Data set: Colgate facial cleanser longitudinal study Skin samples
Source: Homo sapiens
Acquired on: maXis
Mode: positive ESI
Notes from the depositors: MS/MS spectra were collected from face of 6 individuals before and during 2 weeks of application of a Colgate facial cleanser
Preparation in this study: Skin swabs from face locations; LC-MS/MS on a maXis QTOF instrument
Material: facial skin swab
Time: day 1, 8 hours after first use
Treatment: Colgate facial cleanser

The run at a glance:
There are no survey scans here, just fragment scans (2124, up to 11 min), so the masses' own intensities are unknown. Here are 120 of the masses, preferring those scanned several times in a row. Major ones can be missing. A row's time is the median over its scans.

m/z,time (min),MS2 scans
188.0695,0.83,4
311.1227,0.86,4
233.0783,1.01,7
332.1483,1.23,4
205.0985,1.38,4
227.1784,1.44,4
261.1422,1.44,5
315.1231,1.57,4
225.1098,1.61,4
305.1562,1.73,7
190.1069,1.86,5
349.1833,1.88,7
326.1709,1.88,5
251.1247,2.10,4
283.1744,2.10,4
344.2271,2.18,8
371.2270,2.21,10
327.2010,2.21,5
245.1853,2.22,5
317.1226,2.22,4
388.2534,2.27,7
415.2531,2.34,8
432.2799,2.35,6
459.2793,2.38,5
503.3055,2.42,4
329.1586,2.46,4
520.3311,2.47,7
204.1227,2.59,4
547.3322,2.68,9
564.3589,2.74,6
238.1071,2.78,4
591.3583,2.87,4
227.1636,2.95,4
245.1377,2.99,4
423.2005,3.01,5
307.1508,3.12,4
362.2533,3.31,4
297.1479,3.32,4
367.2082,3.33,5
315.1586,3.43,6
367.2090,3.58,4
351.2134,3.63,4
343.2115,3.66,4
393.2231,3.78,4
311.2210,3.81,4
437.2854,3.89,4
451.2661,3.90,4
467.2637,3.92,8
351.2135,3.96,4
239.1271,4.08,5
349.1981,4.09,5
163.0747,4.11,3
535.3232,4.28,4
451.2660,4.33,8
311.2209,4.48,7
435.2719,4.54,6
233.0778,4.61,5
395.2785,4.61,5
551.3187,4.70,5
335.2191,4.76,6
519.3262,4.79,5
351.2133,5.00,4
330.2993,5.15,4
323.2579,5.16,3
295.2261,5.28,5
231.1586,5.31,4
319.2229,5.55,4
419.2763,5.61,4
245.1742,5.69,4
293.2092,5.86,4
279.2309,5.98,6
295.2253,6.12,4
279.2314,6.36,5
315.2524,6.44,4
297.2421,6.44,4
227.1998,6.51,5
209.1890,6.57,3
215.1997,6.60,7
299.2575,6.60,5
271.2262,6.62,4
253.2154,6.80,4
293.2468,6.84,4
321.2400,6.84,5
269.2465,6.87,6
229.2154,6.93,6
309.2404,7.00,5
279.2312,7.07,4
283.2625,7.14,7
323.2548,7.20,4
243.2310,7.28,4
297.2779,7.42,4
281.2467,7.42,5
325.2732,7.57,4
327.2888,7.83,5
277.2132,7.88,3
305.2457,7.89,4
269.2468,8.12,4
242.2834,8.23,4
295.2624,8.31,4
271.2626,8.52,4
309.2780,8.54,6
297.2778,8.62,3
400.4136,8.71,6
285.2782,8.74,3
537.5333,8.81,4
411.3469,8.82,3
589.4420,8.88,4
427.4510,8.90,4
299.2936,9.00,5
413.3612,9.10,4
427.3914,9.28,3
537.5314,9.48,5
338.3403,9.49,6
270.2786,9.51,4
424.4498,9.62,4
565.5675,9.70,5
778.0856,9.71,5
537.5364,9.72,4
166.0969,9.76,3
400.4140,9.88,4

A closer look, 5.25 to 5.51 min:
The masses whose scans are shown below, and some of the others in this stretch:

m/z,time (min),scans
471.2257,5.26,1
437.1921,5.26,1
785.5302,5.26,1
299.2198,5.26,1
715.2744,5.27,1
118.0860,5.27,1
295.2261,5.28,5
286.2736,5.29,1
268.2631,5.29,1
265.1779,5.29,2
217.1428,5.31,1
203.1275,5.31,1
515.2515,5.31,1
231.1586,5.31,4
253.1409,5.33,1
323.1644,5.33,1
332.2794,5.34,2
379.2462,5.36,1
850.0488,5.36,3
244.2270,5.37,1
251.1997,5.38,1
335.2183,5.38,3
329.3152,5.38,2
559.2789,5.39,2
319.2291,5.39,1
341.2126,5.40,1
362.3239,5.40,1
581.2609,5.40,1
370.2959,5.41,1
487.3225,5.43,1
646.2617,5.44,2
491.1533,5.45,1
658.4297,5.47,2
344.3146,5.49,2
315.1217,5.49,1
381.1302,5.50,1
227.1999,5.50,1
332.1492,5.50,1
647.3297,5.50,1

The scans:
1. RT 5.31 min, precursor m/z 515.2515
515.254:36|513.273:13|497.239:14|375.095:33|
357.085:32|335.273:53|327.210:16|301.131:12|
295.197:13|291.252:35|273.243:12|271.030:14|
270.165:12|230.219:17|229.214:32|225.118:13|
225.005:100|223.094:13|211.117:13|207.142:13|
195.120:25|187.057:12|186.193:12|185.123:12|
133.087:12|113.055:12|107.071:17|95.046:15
C22H43O11S+; most likely C22H42O11S as [M+H]+. No structure assigned. This scan alone may not settle the call.
Peak formulas, by exact mass:
  m/z 107.071 C4H11O3+
  m/z 133.087 C6H13O3+
  m/z 187.057 C12H11S+
  m/z 195.120 C12H19S+
  m/z 207.142 C10H23O2S+
  m/z 211.117 C8H19O6+
  m/z 223.094 C12H15O4+
  m/z 225.005 C6H9O7S+
  m/z 229.214 C14H29O2+
  m/z 271.030 C7H11O11+
  m/z 273.243 C16H33O3+
  m/z 291.252 C16H35O4+
  m/z 301.131 C11H25O7S+
  m/z 357.085 C12H21O10S+
  m/z 375.095 C12H23O11S+
  m/z 497.239 C22H41O10S+ (H2O lost)
  m/z 515.254 precursor

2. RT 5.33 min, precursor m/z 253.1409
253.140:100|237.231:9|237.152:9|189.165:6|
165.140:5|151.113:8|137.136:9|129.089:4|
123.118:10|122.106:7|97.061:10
Ion formula probably C12H22NaO4+. This scan alone may not settle the call.

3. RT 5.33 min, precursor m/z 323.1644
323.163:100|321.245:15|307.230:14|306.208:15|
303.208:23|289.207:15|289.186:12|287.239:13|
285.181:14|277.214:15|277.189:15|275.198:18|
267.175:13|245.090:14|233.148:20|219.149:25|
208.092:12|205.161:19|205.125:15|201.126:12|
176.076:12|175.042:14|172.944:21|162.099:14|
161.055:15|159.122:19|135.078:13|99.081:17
Ion formula probably C16H28NaO3S+. This ion alone may not settle the call. Much of the strong signal is not assigned to this ion.

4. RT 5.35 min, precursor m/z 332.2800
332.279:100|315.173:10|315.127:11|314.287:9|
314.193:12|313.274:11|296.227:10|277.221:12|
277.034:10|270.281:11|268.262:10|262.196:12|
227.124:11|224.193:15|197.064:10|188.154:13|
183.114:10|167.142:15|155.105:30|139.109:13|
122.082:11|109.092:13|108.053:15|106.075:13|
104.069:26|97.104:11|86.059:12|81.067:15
Ion formula probably C18H38NO4+.

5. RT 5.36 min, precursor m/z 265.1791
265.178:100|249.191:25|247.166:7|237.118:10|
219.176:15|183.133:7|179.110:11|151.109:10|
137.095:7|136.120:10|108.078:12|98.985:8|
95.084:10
Ion formula probably C16H25O3+.

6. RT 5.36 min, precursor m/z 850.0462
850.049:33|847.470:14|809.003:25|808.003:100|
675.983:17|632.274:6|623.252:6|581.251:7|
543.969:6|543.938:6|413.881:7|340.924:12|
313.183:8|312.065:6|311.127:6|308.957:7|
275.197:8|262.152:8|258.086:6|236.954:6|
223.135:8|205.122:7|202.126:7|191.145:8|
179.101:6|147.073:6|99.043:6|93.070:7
Mass differences fit C3H6 to 808.003. Low-mass fragments fit 93.070 C7H9+.

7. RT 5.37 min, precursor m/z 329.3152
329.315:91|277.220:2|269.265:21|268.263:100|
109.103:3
C19H41N2O2+; most likely C19H40N2O2 as [M+H]+. No structure assigned. This scan alone may not settle the call.
Peak formulas, by exact mass:
  m/z 268.263 C17H34NO+ (C2H7NO lost)
  m/z 329.315 precursor
Possible structures for C19H40N2O2 [M+H]+ (probability):
  N,N-dimethyl-3-(tetradecanoylamino)propan-1-amine oxide, CCCCCCCCCCCCCC(=O)NCCC[N+](C)(C)[O-] 0.42
  none of these 0.58

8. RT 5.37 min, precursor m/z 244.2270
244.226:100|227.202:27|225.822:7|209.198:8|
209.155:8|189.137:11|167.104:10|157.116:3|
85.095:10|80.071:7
Ion formula probably C14H30NO2+.

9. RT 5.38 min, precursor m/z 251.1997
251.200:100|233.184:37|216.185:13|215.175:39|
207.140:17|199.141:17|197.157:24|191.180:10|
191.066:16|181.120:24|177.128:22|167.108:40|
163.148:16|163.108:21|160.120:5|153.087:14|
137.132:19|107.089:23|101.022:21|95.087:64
C16H27O2+; most likely C16H26O2 as [M+H]+. No structure assigned.

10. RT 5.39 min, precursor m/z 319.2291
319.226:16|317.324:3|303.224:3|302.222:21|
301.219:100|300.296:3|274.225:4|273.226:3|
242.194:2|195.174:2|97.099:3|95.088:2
Ion formula probably C20H31O3+. This scan alone may not settle the call.

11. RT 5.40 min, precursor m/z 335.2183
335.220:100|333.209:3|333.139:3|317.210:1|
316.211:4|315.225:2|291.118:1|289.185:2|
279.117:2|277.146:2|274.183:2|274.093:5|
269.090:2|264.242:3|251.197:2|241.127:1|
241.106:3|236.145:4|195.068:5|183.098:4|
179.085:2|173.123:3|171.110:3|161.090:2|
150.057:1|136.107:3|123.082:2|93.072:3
Ion formula probably C20H31O4+. This scan alone may not settle the call.

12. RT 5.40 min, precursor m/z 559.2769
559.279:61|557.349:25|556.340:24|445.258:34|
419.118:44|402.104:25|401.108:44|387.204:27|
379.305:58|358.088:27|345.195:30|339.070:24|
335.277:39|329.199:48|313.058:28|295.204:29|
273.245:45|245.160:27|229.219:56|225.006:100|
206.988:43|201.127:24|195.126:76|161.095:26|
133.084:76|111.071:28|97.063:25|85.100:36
C24H47O12S+; most likely C24H46O12S as [M+H]+. No structure assigned. This scan alone may not settle the call.
Peak formulas, by exact mass:
  m/z 85.100 C6H13+
  m/z 133.084 C6H13O3+
  m/z 161.095 C11H13O+
  m/z 201.127 C14H17O+
  m/z 225.006 C6H9O7S+
  m/z 295.204 C21H27O+
  m/z 313.058 C10H17O9S+
  m/z 379.305 C20H43O6+
  m/z 387.204 C16H35O8S+
  m/z 401.108 C14H25O11S+
  m/z 419.118 C14H27O12S+
  m/z 445.258 C23H41O6S+
  m/z 559.279 precursor
Possible structures for C24H46O12S [M+H]+ (probability):
  CCCCCCCCCCOCCOCCOCCOCCOCCOC(=O)CC(C(=O)O)S(=O)(=O)O (in silico) 0.08
  CCCCCCCCCCOCCOCCOCCOCCOCCOC(=O)C(CC(=O)O)S(=O)(=O)O (in silico) 0.04
  none of these 0.88

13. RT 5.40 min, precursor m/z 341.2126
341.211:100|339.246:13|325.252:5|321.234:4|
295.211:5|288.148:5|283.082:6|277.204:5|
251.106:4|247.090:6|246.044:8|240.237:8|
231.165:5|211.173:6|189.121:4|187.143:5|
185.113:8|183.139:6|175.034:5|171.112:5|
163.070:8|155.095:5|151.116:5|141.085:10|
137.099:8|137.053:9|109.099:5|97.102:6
Ion formula probably C17H34NaO3S+. This ion alone may not settle the call.

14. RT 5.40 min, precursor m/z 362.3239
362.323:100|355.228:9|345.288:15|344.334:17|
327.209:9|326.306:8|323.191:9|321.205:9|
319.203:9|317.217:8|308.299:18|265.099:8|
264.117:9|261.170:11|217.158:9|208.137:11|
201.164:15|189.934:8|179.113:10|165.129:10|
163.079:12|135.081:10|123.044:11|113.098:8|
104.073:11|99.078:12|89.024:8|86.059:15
Ion formula probably C20H44NO4+. This scan alone may not settle the call.

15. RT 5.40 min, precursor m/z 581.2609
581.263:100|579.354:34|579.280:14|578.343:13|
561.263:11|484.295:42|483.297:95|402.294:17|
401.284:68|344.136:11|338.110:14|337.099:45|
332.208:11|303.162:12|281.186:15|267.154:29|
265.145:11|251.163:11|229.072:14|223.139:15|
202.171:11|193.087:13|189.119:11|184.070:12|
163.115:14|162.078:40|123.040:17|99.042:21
Appears at about the same time as scan 12, and together they fit one molecule, C24H46O12S, as [M+H]+ there and [M+Na]+ here. The ion is then C24H46NaO12S+.

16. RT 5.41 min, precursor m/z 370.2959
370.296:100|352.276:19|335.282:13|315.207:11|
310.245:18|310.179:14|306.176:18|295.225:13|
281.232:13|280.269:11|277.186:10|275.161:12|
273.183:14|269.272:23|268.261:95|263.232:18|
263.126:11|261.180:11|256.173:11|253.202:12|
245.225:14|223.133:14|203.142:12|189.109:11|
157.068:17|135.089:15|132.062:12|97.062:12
Ion formula C21H40NO4+; adduct and structure open. This scan alone may not settle the call.

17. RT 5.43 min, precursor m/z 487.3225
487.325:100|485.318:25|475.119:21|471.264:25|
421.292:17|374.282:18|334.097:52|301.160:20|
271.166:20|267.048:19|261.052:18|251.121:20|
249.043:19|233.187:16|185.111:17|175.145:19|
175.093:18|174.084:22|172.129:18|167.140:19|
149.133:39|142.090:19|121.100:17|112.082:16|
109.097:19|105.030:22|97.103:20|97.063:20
Ion formula probably C24H48NaO8+. This ion alone may not settle the call.

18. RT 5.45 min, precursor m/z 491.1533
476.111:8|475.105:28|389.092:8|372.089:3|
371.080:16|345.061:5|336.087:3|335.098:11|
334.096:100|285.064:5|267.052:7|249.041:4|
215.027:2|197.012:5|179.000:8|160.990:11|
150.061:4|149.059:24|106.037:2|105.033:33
Ion formula probably C24H27O11+. This scan alone may not settle the call. Much of the strong signal is not assigned to this ion.

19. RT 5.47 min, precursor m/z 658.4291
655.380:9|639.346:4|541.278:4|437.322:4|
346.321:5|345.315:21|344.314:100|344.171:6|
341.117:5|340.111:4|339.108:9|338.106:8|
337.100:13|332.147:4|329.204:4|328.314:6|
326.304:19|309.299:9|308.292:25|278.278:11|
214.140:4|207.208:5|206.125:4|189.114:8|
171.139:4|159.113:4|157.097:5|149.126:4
Formula candidates: C36H61NNaO8+, score 0.09.

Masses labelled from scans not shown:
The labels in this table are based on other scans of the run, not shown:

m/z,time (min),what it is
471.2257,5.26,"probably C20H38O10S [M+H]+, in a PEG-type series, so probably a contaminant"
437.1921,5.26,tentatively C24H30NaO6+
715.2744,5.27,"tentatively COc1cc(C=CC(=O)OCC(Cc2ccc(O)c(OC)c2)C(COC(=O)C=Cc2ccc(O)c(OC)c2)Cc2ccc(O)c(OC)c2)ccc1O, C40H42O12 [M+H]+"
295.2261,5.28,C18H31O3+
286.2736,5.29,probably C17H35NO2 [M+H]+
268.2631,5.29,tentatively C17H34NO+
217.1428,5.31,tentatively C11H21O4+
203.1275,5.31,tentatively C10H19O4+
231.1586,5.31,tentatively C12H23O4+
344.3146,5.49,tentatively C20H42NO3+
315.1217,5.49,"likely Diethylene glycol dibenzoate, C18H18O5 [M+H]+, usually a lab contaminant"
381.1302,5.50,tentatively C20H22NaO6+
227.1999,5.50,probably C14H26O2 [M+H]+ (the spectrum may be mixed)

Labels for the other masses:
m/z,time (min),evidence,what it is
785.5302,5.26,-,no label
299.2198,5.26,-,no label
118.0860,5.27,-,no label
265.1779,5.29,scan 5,tentatively C16H25O3+
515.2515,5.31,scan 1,"probably C22H42O11S [M+H]+, in a PEG-type series, so probably a contaminant"
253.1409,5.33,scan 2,tentatively C12H22NaO4+
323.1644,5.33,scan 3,tentatively C16H28NaO3S+ (the spectrum may be mixed)
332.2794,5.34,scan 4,tentatively C18H38NO4+
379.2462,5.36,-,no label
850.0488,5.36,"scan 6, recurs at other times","no label (perhaps background, or a peak's tail)"
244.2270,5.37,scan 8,tentatively C14H30NO2+
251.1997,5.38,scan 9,probably C16H26O2 [M+H]+
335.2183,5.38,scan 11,tentatively C20H31O4+
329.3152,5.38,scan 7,probably C19H40N2O2 [M+H]+
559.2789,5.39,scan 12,"probably C24H46O12S [M+H]+, in a PEG-type series, so probably a contaminant"
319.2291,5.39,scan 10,tentatively C20H31O3+
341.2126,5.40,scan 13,tentatively C17H34NaO3S+
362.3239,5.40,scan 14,tentatively C20H44NO4+
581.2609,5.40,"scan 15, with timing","probably [M+Na]+ of the molecule that gives 559.2789 (C24H46O12S), in a PEG-type series, so probably a contaminant"
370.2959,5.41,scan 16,probably C21H40NO4+
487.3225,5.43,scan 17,tentatively C24H48NaO8+
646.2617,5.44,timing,"probably [2M+NH4]+ of the molecule that gives 315.1217 (likely Diethylene glycol dibenzoate), usually a lab contaminant"
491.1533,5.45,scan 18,tentatively C24H27O11+ (the spectrum may be mixed)
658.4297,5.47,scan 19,no label
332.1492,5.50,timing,"probably [M+NH4]+ of the molecule that gives 315.1217 (likely Diethylene glycol dibenzoate), usually a lab contaminant"
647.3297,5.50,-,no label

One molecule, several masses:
- At 5.39 min, 2 masses probably come from one molecule, C24H46O12S, in a PEG-type series, so probably a contaminant: 559.2789 [M+H]+ and 581.2609 [M+Na]+.
- At 5.49 min, 3 masses probably come from one molecule, likely Diethylene glycol dibenzoate (C18H18O5), usually a lab contaminant: 315.1217 [M+H]+, 332.1492 [M+NH4]+ and 646.2617 [2M+NH4]+.